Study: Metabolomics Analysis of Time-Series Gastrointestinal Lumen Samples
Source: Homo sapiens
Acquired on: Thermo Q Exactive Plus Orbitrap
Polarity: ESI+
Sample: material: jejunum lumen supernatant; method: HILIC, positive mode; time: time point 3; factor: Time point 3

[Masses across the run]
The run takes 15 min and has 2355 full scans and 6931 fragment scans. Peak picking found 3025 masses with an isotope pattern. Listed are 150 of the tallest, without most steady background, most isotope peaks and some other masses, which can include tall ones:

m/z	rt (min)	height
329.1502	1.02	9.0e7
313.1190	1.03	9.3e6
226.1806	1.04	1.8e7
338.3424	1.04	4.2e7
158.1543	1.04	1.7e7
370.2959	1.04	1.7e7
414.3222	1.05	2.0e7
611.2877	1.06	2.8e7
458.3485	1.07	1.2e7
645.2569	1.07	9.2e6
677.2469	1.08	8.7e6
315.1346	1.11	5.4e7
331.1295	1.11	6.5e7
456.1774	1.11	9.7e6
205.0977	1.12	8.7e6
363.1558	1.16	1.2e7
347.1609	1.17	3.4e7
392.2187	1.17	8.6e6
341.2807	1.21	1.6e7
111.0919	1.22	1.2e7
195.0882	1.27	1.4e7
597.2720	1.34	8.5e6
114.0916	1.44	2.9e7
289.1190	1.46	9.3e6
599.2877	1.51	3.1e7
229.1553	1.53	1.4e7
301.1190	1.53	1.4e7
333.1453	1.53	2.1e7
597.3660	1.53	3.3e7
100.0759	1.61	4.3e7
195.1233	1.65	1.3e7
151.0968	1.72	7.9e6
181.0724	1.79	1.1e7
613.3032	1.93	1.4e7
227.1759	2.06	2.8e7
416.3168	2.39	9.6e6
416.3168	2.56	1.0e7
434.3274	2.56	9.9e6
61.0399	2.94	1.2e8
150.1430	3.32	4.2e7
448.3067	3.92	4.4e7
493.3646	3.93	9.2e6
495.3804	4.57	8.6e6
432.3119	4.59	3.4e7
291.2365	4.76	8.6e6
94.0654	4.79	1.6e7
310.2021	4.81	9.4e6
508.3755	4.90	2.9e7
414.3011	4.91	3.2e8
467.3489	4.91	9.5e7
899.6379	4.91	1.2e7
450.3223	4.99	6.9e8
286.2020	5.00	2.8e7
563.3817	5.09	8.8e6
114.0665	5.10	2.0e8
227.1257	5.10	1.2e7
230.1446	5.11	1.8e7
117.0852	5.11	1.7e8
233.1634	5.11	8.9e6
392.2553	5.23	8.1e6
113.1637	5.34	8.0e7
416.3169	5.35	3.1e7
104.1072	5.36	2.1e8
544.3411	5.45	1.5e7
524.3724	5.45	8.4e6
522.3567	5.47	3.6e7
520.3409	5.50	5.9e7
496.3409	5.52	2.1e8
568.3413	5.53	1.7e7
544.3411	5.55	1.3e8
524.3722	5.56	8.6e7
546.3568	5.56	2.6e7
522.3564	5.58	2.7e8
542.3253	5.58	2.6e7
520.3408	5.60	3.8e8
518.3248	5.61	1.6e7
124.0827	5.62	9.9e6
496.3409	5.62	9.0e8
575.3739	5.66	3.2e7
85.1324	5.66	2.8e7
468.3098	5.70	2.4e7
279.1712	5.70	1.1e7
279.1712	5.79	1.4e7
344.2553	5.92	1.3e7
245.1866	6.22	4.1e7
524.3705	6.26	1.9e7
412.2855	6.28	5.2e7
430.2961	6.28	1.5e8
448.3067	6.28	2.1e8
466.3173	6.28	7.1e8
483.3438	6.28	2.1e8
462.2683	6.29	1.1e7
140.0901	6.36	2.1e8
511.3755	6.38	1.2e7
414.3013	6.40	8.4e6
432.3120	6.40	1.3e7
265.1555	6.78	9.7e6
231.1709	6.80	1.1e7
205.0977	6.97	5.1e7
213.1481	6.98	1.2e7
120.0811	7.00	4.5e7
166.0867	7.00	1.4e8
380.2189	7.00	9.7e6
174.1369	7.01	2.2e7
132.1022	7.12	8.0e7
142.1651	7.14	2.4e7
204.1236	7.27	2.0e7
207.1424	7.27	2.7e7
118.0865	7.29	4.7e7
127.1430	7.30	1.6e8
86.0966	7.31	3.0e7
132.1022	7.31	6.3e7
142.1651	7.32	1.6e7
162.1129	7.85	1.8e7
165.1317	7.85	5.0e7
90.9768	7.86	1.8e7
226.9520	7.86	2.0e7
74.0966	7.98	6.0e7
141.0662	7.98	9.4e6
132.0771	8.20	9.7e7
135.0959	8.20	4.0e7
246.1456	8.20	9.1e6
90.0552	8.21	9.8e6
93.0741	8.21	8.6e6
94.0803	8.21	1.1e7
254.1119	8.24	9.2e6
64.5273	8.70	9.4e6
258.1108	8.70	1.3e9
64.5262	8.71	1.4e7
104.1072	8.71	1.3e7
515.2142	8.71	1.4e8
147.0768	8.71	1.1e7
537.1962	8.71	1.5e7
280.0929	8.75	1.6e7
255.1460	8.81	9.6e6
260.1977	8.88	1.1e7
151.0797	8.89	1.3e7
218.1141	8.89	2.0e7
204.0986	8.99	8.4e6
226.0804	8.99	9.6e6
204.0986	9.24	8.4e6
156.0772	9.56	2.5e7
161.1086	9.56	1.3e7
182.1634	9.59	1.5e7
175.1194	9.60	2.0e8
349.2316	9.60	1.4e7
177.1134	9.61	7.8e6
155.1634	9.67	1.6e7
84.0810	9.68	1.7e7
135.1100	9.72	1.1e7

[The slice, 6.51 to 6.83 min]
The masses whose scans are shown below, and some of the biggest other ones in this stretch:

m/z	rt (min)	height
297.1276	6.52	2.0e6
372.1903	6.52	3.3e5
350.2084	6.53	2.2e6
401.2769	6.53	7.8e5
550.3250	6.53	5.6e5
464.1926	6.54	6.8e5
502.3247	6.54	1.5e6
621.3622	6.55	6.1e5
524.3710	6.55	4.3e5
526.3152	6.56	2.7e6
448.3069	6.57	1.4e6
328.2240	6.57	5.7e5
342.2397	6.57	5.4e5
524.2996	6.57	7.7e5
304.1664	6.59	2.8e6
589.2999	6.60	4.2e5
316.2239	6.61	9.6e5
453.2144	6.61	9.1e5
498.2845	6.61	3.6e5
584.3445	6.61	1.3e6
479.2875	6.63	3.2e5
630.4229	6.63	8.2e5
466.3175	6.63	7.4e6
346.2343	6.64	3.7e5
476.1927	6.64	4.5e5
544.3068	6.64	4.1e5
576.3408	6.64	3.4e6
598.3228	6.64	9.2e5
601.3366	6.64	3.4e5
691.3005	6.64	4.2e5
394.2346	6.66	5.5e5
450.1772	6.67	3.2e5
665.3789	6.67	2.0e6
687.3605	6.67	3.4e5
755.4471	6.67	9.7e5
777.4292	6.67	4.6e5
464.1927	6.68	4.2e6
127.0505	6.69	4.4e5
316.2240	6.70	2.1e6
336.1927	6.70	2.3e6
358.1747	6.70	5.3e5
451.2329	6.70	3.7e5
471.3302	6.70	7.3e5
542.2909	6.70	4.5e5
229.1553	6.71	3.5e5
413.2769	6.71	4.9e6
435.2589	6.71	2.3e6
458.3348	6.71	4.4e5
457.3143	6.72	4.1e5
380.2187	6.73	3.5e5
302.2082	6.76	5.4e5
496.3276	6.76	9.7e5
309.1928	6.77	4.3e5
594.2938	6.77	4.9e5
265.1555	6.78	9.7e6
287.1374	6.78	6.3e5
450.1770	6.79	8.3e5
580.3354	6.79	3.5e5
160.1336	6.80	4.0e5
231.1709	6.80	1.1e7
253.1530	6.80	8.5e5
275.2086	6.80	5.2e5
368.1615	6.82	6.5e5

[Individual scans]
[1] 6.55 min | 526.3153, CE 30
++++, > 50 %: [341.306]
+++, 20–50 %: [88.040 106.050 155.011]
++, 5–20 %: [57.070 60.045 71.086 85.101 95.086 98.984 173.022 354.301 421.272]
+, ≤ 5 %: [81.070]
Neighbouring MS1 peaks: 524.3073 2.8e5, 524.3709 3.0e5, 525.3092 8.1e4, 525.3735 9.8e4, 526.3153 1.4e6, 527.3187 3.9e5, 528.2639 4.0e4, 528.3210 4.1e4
[M+H]+ of C24H48NO9P. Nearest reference: LPS 18:0; the fit is partial. Class: lysophosphatidylserine.
Annotated peaks:
421.272 C21H42O6P+
354.301 C21H40NO3+
341.306 C21H41O3+
173.022 C3H10O6P+
155.011 C3H8O5P+
106.050 C3H8NO3+
98.984 H4O4P+
95.086 C7H11+

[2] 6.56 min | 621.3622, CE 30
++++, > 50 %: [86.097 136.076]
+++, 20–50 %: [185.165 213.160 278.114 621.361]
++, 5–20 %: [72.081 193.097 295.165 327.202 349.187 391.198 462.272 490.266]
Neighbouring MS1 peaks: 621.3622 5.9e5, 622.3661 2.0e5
Best ion formula, uncertain: C30H49N6O8+. Confidence 0.88.
Annotated peaks:
621.361 C30H49N6O8+ precursor
490.266 C24H36N5O6+
462.272 C23H36N5O5+
391.198 C19H27N4O5+
327.202 C14H31O8+
295.165 C15H23N2O4+
278.114 C13H16N3O4+
213.160 C11H21N2O2+
193.097 C10H13N2O2+
185.165 C10H21N2O+
136.076 C8H10NO+
86.097 C5H12N+
72.081 C4H10N+

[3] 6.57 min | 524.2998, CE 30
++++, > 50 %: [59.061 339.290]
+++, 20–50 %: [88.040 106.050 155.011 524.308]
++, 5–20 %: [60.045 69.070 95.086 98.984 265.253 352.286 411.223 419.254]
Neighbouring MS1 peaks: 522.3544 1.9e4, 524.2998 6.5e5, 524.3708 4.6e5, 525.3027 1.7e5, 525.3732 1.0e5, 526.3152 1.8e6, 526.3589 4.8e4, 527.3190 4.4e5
Lipid LPS 18:1 (C24H46NO9P, [M+H]+); chains and positions are not fixed. Confidence 0.94.
Annotated peaks:
352.286 C21H38NO3+
339.290 C21H39O3+
265.253 C18H33O+
155.011 C3H8O5P+
106.050 C3H8NO3+
98.984 H4O4P+
95.086 C7H11+
88.040 C3H6NO2+
69.070 C5H9+
60.045 C2H6NO+

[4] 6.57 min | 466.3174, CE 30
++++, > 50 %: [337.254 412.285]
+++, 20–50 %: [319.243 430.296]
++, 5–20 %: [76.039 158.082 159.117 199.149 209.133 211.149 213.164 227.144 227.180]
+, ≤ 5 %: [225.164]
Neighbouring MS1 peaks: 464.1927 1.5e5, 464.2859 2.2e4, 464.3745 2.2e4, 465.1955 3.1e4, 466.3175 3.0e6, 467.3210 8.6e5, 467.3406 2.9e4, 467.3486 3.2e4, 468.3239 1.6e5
[M+H]+ of glycocholic acid (C26H43NO6); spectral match. CC(CCC(=O)NCC(=O)O)C1CCC2C3C(O)CC4CC(O)CCC4(C)C3CC(O)C12C. (Lipids and lipid-like molecules > Steroids and steroid derivatives).
Annotated peaks:
430.296 C26H40NO4+ (loss of 2 H2O)
412.285 C26H38NO3+ (loss of 3 H2O)
337.254 C24H33O+
319.243 C24H31+
227.180 C17H23+
227.144 C16H19O+
225.164 C17H21+
213.164 C16H21+
211.149 C16H19+
209.133 C16H17+
199.149 C15H19+
159.117 C12H15+
158.082 C7H12NO3+ (piece *C(C)CCC(=O)NCC(=O)O)
76.039 C2H6NO2+

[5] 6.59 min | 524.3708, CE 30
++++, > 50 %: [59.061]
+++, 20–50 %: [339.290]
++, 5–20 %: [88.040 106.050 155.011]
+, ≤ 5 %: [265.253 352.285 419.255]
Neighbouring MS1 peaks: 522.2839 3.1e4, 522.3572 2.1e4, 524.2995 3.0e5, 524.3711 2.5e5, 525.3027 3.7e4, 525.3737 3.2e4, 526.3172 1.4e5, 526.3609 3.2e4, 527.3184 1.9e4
Composition C28H50N3O6+; not identified further. This ion alone may not settle the call. Confidence 0.93.
Annotated peaks:
339.290 C21H39O3+
106.050 C3H8NO3+
88.040 C3H6NO2+
59.061 C2H7N2+

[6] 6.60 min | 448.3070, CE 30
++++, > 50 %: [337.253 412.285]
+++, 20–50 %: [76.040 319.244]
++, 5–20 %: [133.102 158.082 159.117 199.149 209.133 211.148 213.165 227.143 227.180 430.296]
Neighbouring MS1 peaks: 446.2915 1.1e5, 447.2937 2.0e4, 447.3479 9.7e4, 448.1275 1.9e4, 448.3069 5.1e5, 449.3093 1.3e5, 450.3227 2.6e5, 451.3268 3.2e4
Composition C26H42NO5+; not identified further. Confidence 1.00. Class: Steroids and steroid derivatives.
Annotated peaks:
430.296 C26H40NO4+ (loss of H2O)
412.285 C26H38NO3+ (loss of 2 H2O)
337.253 C24H33O+
319.244 C24H31+
227.180 C17H23+
227.143 C16H19O+
211.148 C16H19+
209.133 C16H17+
199.149 C15H19+
159.117 C12H15+
158.082 C7H12NO3+
133.102 C10H13+
76.040 C2H6NO2+

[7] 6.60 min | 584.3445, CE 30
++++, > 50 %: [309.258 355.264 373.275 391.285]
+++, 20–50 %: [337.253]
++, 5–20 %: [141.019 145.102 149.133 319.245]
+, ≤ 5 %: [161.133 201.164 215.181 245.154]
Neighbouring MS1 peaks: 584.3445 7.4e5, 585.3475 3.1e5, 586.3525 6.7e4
Likely formula C30H46O10 ([M+NH4]+, ion C30H50NO10+). Confidence 0.95. Class: Steroids and steroid derivatives.
Annotated peaks:
391.285 C24H39O4+
373.275 C24H37O3+
355.264 C24H35O2+
309.258 C23H33+
245.154 C16H21O2+
215.181 C16H23+
149.133 C11H17+
145.102 C11H13+
141.019 C6H5O4+

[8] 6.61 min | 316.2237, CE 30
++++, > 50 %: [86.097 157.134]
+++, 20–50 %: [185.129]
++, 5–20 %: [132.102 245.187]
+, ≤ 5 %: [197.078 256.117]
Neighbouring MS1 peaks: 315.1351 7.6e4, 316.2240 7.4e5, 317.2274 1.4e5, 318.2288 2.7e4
Likely formula C15H29N3O4 ([M+H]+, ion C15H30N3O4+). Confidence 0.99.
Ranked candidates for C15H29N3O4 [M+H]+:
Ala-Ile-Ile, CCC(C)C(NC(=O)C(NC(=O)C(C)N)C(C)CC)C(=O)O 0.08
Ala-Ile-Leu, CCC(C)C(NC(=O)C(C)N)C(=O)NC(CC(C)C)C(=O)O 0.06
Ala-Leu-Ile, CCC(C)C(NC(=O)C(CC(C)C)NC(=O)C(C)N)C(=O)O 0.05
Ala-Leu-Leu, CC(C)CC(NC(=O)C(CC(C)C)NC(=O)C(C)N)C(=O)O 0.03
not listed 0.78
Annotated peaks:
245.187 C12H25N2O3+ (loss of C3H5NO)
185.129 C9H17N2O2+
157.134 C8H17N2O+
132.102 C6H14NO2+
86.097 C5H12N+

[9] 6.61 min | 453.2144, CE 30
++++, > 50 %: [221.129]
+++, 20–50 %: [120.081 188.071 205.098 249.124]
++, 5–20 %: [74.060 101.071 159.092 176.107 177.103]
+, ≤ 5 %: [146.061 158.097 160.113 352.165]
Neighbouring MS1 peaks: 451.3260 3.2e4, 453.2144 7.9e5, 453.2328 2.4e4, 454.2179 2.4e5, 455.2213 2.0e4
[M+H]+ of C24H28N4O5; probably CC(O)C(N)C(=O)NC(Cc1ccccc1)C(=O)NC(Cc1c[nH]c2ccccc12)C(=O)O or a near isomer. Confidence 0.74. Class: Polypeptides.
Annotated peaks:
249.124 C13H17N2O3+
221.129 C12H17N2O2+
205.098 C11H13N2O2+
188.071 C11H10NO2+
177.103 C10H13N2O+
176.107 C11H14NO+
159.092 C10H11N2+
120.081 C8H10N+
101.071 C4H9N2O+
74.060 C3H8NO+

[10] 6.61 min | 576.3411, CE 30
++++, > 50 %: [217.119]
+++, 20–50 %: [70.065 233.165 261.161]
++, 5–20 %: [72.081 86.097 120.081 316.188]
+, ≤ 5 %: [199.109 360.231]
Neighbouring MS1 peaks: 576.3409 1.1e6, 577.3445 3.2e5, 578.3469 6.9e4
Likely formula C29H45N5O7 ([M+H]+, ion C29H46N5O7+). Confidence 0.99. Class: Polypeptides.
Annotated peaks:
316.188 C14H26N3O5+
261.161 C15H21N2O2+
233.165 C14H21N2O+
217.119 C9H17N2O4+
120.081 C8H10N+
86.097 C5H12N+
72.081 C4H10N+
70.065 C4H8N+

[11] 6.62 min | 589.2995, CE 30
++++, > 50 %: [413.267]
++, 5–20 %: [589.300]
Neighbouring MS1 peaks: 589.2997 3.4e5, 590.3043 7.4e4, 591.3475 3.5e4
Appears at about the same time as scan 7, and together they fit one molecule, C30H46O10, as [M+NH4]+ there and [M+Na]+ here. So this ion is probably C30H46NaO10+.
Annotated peaks:
589.300 C30H46NaO10+ precursor
413.267 C24H38NaO4+

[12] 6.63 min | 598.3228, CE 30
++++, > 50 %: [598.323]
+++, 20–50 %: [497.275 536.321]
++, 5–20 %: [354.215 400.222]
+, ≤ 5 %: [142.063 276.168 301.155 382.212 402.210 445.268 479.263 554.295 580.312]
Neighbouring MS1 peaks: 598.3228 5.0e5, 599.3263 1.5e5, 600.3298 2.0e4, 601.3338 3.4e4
Appears at about the same time as scan 10, and together they fit one molecule, C29H45N5O7, as [M+H]+ there and [M+Na]+ here. So this ion is probably C29H45N5NaO7+.
Annotated peaks:
598.323 C29H45N5NaO7+ precursor
580.312 C29H43N5NaO6+ (loss of H2O)
554.295 C27H41N5NaO6+ (loss of C2H4O)
536.321 C28H43N5NaO4+ (loss of CH2O3)
497.275 C25H38N4NaO5+
479.263 C25H36N4NaO4+
400.222 C20H31N3NaO4+
354.215 C16H28N5O4+
301.155 C17H21N2O3+
142.063 C8H9NNa+

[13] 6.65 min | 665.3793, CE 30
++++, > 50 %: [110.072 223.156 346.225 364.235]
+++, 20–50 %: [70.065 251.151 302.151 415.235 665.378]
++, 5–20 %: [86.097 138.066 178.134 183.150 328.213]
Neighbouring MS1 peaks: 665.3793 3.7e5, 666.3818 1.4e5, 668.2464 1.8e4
Likely formula C34H48N8O6 ([M+H]+, ion C34H49N8O6+). Confidence 0.99. Class: Polypeptides.
Annotated peaks:
665.378 C34H49N8O6+ precursor
415.235 C22H31N4O4+
364.235 C18H30N5O3+
346.225 C18H28N5O2+
328.213 C17H30NO5+
302.151 C16H20N3O3+
251.151 C12H19N4O2+
223.156 C11H19N4O+
183.150 C10H19N2O+
178.134 C10H16N3+
138.066 C6H8N3O+
110.072 C5H8N3+
86.097 C5H12N+
70.065 C4H8N+

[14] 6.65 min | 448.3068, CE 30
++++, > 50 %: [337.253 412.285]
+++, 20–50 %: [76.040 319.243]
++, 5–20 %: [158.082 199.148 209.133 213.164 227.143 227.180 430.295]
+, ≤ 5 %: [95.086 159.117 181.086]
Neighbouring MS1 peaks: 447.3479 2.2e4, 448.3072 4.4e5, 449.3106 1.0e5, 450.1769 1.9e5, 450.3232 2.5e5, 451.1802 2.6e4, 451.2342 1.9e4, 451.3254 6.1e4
Composition C26H42NO5+; not identified further. Confidence 1.00. Class: Steroids and steroid derivatives.
Annotated peaks:
412.285 C26H38NO3+ (loss of 2 H2O)
337.253 C24H33O+
319.243 C24H31+
227.180 C17H23+
227.143 C16H19O+
213.164 C16H21+
209.133 C16H17+
199.148 C15H19+
159.117 C12H15+
158.082 C7H12NO3+
76.040 C2H6NO2+

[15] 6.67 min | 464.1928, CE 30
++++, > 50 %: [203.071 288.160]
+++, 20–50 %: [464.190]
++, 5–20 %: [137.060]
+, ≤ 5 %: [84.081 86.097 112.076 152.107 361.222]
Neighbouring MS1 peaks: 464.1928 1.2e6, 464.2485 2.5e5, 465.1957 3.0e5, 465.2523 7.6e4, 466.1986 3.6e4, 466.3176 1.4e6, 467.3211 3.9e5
Composition C23H30NO9+; not identified further. Confidence 1.00. Class: Organooxygen compounds.
Annotated peaks:
464.190 C23H30NO9+ precursor
288.160 C17H22NO3+
203.071 C12H11O3+
137.060 C8H9O2+

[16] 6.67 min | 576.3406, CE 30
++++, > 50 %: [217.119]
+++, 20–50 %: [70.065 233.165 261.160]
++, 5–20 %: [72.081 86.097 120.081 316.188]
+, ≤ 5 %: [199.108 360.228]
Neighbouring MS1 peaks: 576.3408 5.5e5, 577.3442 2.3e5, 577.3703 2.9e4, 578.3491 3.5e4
Likely formula C29H45N5O7 ([M+H]+, ion C29H46N5O7+). Confidence 0.99. Class: Polypeptides.
Annotated peaks:
261.160 C15H21N2O2+
233.165 C14H21N2O+
217.119 C9H17N2O4+
120.081 C8H10N+
86.097 C5H12N+
72.081 C4H10N+
70.065 C4H8N+

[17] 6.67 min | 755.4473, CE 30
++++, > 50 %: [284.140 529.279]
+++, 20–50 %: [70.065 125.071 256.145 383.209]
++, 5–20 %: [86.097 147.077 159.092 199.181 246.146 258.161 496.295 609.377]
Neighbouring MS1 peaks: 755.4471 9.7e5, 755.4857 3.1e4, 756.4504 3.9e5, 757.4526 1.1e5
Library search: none. Formula: undetermined. Small ions: 159.092 C10H11N2+, 147.077 C5H11N2O3+, 125.071 C6H9N2O+, 86.097 C5H12N+, 70.065 C4H8N+. Often a marker: 70.065 (proline immonium); isomers are possible.

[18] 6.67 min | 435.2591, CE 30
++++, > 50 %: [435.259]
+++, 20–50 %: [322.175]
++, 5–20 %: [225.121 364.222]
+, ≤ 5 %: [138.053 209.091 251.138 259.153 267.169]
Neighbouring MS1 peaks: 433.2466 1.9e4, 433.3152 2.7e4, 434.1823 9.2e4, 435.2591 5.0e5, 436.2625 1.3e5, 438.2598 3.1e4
Likely formula C20H36N4O5 ([M+Na]+, ion C20H36N4NaO5+). Confidence 0.97. Class: Polypeptides.
Annotated peaks:
435.259 C20H36N4NaO5+ precursor
364.222 C17H31N3NaO4+ (loss of C3H5NO)
322.175 C14H25N3NaO4+
267.169 C12H24N2NaO3+
251.138 C11H20N2NaO3+
225.121 C9H18N2NaO3+
209.091 C8H14N2NaO3+
138.053 C5H9NNaO2+

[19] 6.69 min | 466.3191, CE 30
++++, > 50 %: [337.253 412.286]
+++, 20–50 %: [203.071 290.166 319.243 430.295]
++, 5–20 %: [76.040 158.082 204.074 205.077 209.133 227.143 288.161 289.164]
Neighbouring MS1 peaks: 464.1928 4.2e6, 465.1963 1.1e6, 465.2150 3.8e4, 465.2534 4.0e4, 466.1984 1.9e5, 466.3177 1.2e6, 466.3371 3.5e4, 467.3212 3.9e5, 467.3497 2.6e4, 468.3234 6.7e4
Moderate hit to glycocholic acid, CC(CCC(=O)NCC(=O)O)C1CCC2C3C(O)CC4CC(O)CCC4(C)C3CC(O)C12C; C26H43NO6 as [M+H]+. The formula is firmer than the structure. Class: Lipids and lipid-like molecules > Steroids and steroid derivatives.
Annotated peaks:
430.295 C26H40NO4+ (loss of 2 H2O)
412.286 C26H38NO3+ (loss of 3 H2O)
337.253 C24H33O+
319.243 C24H31+
227.143 C16H19O+
209.133 C16H17+
158.082 C7H12NO3+
76.040 C2H6NO2+

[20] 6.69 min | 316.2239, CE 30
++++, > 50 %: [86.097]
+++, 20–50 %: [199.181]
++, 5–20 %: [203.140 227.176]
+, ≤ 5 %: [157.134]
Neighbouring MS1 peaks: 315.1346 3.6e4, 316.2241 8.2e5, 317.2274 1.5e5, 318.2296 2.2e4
Likely formula C15H29N3O4 ([M+H]+, ion C15H30N3O4+). Confidence 1.00. Class: Polypeptides.
Ranked candidates for C15H29N3O4 [M+H]+:
Ile-Ile-Ala, CCC(C)C(N)C(=O)NC(C(=O)NC(C)C(=O)O)C(C)CC 0.09
Leu-Leu-Ala, CC(C)CC(N)C(=O)NC(CC(C)C)C(=O)NC(C)C(=O)O 0.06
Ile-Leu-Ala, CCC(C)C(N)C(=O)NC(CC(C)C)C(=O)NC(C)C(=O)O 0.06
Leu-Ile-Ala, CCC(C)C(NC(=O)C(N)CC(C)C)C(=O)NC(C)C(=O)O 0.05
not listed 0.74
Annotated peaks:
227.176 C12H23N2O2+ (loss of C3H7NO2)
203.140 C9H19N2O3+
199.181 C11H23N2O+
86.097 C5H12N+

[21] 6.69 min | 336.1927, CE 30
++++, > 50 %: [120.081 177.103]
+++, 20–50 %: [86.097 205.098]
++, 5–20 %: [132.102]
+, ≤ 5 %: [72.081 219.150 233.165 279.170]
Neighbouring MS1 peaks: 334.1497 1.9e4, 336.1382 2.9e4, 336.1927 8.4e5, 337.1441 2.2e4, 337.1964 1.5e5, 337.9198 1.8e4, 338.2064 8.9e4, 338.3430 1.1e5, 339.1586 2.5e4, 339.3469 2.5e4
Likely formula C17H25N3O4 ([M+H]+, ion C17H26N3O4+). Confidence 1.00.
Ranked candidates for C17H25N3O4 [M+H]+:
Gly-Phe-Leu, CC(C)CC(NC(=O)C(Cc1ccccc1)NC(=O)CN)C(=O)O 0.20
Gly-Phe-Ile, CCC(C)C(NC(=O)C(Cc1ccccc1)NC(=O)CN)C(=O)O 0.06
Phe-Gly-Leu, CC(C)CC(NC(=O)CNC(=O)C(N)Cc1ccccc1)C(=O)O 0.03
not listed 0.71
Annotated peaks:
219.150 C13H19N2O+
205.098 C11H13N2O2+
177.103 C10H13N2O+
132.102 C6H14NO2+
120.081 C8H10N+
86.097 C5H12N+

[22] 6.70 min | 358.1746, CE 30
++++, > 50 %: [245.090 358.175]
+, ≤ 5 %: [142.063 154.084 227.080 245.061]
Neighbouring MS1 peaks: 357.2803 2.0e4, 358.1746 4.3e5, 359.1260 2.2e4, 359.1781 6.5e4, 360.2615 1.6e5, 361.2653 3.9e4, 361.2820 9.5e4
Appears at about the same time as scan 21, and together they fit one molecule, C17H25N3O4, as [M+H]+ there and [M+Na]+ here. That would make the ion C17H25N3NaO4+.
Ranked candidates for C17H25N3O4 [M+Na]+:
Leu-Gly-Phe, CC(C)CC(N)C(=O)NCC(=O)NC(Cc1ccccc1)C(=O)O 0.11
Leu-Phe-Gly, CC(C)CC(N)C(=O)NC(Cc1ccccc1)C(=O)NCC(=O)O 0.08
Ile-Phe-Gly, CCC(C)C(N)C(=O)NC(Cc1ccccc1)C(=O)NCC(=O)O 0.04
not listed 0.77
Annotated peaks:
358.175 C17H25N3NaO4+ precursor
245.090 C11H14N2NaO3+

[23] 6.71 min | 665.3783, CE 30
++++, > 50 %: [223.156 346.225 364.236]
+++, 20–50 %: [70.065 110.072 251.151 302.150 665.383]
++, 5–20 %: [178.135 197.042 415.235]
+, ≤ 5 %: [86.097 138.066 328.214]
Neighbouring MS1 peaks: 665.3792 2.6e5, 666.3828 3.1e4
Likely formula C34H48N8O6 ([M+H]+, ion C34H49N8O6+). Confidence 0.99. Class: Polypeptides.
Annotated peaks:
665.383 C34H49N8O6+ precursor
364.236 C18H30N5O3+
346.225 C18H28N5O2+
302.150 C16H20N3O3+
251.151 C12H19N4O2+
223.156 C11H19N4O+
178.135 C10H16N3+
110.072 C5H8N3+
86.097 C5H12N+
70.065 C4H8N+

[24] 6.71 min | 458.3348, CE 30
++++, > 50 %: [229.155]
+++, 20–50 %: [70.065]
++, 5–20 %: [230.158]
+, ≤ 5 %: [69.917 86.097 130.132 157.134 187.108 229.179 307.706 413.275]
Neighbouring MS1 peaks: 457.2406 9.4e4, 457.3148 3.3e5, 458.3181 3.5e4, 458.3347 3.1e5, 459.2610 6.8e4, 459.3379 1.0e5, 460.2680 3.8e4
Best ion formula, uncertain: C22H44N5O5+. Confidence 0.61.
Annotated peaks:
229.155 C11H21N2O3+
157.134 C8H17N2O+
70.065 C4H8N+

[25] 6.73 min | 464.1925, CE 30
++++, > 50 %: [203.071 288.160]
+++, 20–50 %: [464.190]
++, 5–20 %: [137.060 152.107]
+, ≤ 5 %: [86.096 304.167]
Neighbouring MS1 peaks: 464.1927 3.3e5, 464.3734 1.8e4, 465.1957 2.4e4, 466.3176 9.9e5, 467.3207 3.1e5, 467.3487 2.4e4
Likely formula C23H29NO9 ([M+H]+, ion C23H30NO9+). Confidence 0.99. Class: Organooxygen compounds.
Ranked candidates for C23H29NO9 [M+H]+:
COc1cc(C=CC=CC(=O)N2CCCCC2)ccc1OC1OC(C(=O)O)C(O)C(O)C1O (in silico) 0.21
COc1ccc(C=CC=CC(=O)N2CCCCC2)cc1OC1OC(C(=O)O)C(O)C(O)C1O (in silico) 0.03
not listed 0.76
Annotated peaks:
464.190 C23H30NO9+ precursor
288.160 C17H22NO3+
203.071 C12H11O3+
152.107 C9H14NO+
137.060 C8H9O2+

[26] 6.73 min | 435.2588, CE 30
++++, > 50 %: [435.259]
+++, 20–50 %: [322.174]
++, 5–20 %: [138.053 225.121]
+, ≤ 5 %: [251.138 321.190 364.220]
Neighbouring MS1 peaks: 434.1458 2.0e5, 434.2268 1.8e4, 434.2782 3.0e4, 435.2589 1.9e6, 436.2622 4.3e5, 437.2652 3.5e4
Likely formula C20H36N4O5 ([M+Na]+, ion C20H36N4NaO5+). Confidence 0.99. Class: Polypeptides.
Annotated peaks:
435.259 C20H36N4NaO5+ precursor
322.174 C14H25N3NaO4+
251.138 C11H20N2NaO3+
225.121 C9H18N2NaO3+
138.053 C5H9NNaO2+

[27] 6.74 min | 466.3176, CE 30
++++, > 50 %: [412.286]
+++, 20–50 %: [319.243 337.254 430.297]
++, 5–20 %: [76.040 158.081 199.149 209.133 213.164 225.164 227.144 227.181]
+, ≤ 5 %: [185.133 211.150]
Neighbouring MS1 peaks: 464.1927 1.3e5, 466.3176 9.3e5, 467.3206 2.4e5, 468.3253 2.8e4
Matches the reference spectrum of glycocholic acid. Formula C26H43NO6, ion [M+H]+, structure C(=O)(O)CNC(=O)CCC(C)C1CCC2C3C(O)CC4CC(O)CCC4(C)C3CC(O)C12C. Class: Lipids and lipid-like molecules > Steroids and steroid derivatives.
Annotated peaks:
430.297 C26H40NO4+ (loss of 2 H2O)
412.286 C26H38NO3+ (loss of 3 H2O)
337.254 C24H33O+
319.243 C24H31+
227.181 C17H23+
227.144 C16H19O+
213.164 C16H21+
209.133 C16H17+
199.149 C15H19+
158.081 C7H12NO3+ (piece *C(C)CCC(=O)NCC(=O)O)
76.040 C2H6NO2+

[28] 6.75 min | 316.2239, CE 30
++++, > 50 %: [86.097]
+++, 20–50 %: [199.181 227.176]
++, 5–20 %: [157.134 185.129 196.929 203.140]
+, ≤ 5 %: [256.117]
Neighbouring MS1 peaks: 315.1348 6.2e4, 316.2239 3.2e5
Likely formula C15H29N3O4 ([M+H]+, ion C15H30N3O4+). Confidence 0.98. Class: Polypeptides.
Ranked candidates for C15H29N3O4 [M+H]+:
Ile-Ile-Ala, CCC(C)C(N)C(=O)NC(C(=O)NC(C)C(=O)O)C(C)CC 0.09
Leu-Leu-Ala, CC(C)CC(N)C(=O)NC(CC(C)C)C(=O)NC(C)C(=O)O 0.06
Ile-Leu-Ala, CCC(C)C(N)C(=O)NC(CC(C)C)C(=O)NC(C)C(=O)O 0.06
Leu-Ile-Ala, CCC(C)C(NC(=O)C(N)CC(C)C)C(=O)NC(C)C(=O)O 0.05
not listed 0.74
Annotated peaks:
227.176 C12H23N2O2+ (loss of C3H7NO2)
203.140 C9H19N2O3+
199.181 C11H23N2O+
185.129 C9H17N2O2+
157.134 C8H17N2O+
86.097 C5H12N+

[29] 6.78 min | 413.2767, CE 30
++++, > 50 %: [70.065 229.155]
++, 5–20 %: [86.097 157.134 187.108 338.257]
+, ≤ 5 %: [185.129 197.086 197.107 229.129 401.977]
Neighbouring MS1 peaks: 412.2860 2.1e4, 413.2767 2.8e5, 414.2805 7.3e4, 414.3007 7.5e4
Elutes with scan 18, and together they fit one molecule, C20H36N4O5, as [M+Na]+ there and [M+H]+ here. The ion is then C20H37N4O5+.
Annotated peaks:
229.155 C11H21N2O3+
187.108 C8H15N2O3+
157.134 C8H17N2O+
86.097 C5H12N+
70.065 C4H8N+

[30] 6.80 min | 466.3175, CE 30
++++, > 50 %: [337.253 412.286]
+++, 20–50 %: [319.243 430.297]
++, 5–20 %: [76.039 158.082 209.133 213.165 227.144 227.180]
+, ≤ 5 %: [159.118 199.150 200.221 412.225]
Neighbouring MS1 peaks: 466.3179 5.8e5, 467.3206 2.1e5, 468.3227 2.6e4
Putatively glycocholic acid (C26H43NO6, [M+H]+): C1(C(C)CCC(=O)NCC(=O)O)CCC2C3C(O)CC4CC(O)CCC4(C)C3CC(O)C12C. Class: Steroids and steroid derivatives.
Annotated peaks:
430.297 C26H40NO4+ (loss of 2 H2O)
412.286 C26H38NO3+ (loss of 3 H2O)
337.253 C24H33O+
319.243 C24H31+
227.180 C17H23+
227.144 C16H19O+
213.165 C16H21+
209.133 C16H17+
159.118 C12H15+
158.082 C7H12NO3+ (piece *C(C)CCC(=O)NCC(=O)O)
76.039 C2H6NO2+

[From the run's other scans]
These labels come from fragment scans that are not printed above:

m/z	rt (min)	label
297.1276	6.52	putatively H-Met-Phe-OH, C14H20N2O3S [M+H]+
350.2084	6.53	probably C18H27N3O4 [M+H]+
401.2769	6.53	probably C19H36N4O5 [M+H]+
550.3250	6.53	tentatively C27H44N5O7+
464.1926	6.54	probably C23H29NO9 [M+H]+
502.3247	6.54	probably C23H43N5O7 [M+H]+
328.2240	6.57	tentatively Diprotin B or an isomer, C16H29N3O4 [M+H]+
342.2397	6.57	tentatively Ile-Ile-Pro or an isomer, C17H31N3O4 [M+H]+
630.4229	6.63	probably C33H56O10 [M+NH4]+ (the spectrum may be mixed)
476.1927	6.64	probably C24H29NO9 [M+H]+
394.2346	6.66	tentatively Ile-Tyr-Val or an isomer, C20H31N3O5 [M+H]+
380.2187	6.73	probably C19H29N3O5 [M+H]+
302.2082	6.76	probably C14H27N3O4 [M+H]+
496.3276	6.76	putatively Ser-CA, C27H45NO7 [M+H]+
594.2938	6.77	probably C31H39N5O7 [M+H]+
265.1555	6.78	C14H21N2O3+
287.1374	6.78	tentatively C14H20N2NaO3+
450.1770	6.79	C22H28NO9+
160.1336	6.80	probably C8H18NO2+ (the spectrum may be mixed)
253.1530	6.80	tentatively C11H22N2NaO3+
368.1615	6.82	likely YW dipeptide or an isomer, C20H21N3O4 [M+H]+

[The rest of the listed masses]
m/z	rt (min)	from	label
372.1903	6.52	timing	probably [M+Na]+ of the molecule that gives 350.2084 (C18H27N3O4)
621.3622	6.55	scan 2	tentatively C30H49N6O8+
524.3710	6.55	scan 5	probably C28H50N3O6+
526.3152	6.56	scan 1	tentatively LPS 18:0 or an isomer, C24H48NO9P [M+H]+
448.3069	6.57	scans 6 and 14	C26H42NO5+
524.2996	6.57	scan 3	LPS 18:1, C24H46NO9P [M+H]+
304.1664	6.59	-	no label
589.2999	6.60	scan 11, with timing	probably [M+Na]+ of the molecule that gives 584.3445 (C30H46O10)
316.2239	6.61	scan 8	probably C15H29N3O4 [M+H]+
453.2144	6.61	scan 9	likely CC(O)C(N)C(=O)NC(Cc1ccccc1)C(=O)NC(Cc1c[nH]c2ccccc12)C(=O)O or an isomer, C24H28N4O5 [M+H]+
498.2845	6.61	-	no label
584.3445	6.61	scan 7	probably C30H46O10 [M+NH4]+
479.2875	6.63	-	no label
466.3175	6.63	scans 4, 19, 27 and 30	putatively glycocholic acid, C26H43NO6 [M+H]+
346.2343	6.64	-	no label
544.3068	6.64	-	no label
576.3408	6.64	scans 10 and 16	probably C29H45N5O7 [M+H]+
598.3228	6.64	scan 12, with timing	probably [M+Na]+ of the molecule that gives 576.3408 (C29H45N5O7)
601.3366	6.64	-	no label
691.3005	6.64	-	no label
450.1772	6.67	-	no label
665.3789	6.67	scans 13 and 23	probably C34H48N8O6 [M+H]+
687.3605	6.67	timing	probably [M+Na]+ of the molecule that gives 665.3789 (C34H48N8O6)
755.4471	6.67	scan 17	no label
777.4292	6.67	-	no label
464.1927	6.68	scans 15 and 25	probably C23H29NO9 [M+H]+
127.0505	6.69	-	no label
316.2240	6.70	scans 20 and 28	probably C15H29N3O4 [M+H]+
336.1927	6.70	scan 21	probably C17H25N3O4 [M+H]+
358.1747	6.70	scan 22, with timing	probably [M+Na]+ of the molecule that gives 336.1927 (C17H25N3O4)
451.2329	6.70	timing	probably [M+K]+ of the molecule that gives 413.2769 (C20H36N4O5)
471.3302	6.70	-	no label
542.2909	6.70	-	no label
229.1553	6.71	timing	probably an in-source fragment of the molecule that gives 413.2769 (C20H36N4O5)
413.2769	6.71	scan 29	probably C20H36N4O5 [M+H]+
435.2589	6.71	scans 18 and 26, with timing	probably [M+Na]+ of the molecule that gives 413.2769 (C20H36N4O5)
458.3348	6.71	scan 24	tentatively C22H44N5O5+
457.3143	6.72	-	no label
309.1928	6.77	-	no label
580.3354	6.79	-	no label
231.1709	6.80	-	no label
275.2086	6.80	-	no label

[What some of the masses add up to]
- At 6.53 min, 2 masses probably come from one molecule, C18H27N3O4: 350.2084 [M+H]+ and 372.1903 [M+Na]+.
- At 6.61 min, 2 masses probably come from one molecule, C30H46O10: 584.3445 [M+NH4]+ and 589.2999 [M+Na]+.
- At 6.64 min, 2 masses probably come from one molecule, C29H45N5O7: 576.3408 [M+H]+ and 598.3228 [M+Na]+.
- At 6.67 min, 2 masses probably come from one molecule, C34H48N8O6: 665.3789 [M+H]+ and 687.3605 [M+Na]+.
- At 6.70 min, 2 masses probably come from one molecule, C17H25N3O4: 336.1927 [M+H]+ and 358.1747 [M+Na]+.
- At 6.71 min, 4 masses probably come from one molecule, C20H36N4O5: 413.2769 [M+H]+, 435.2589 [M+Na]+, 451.2329 [M+K]+ and 229.1553 fragment.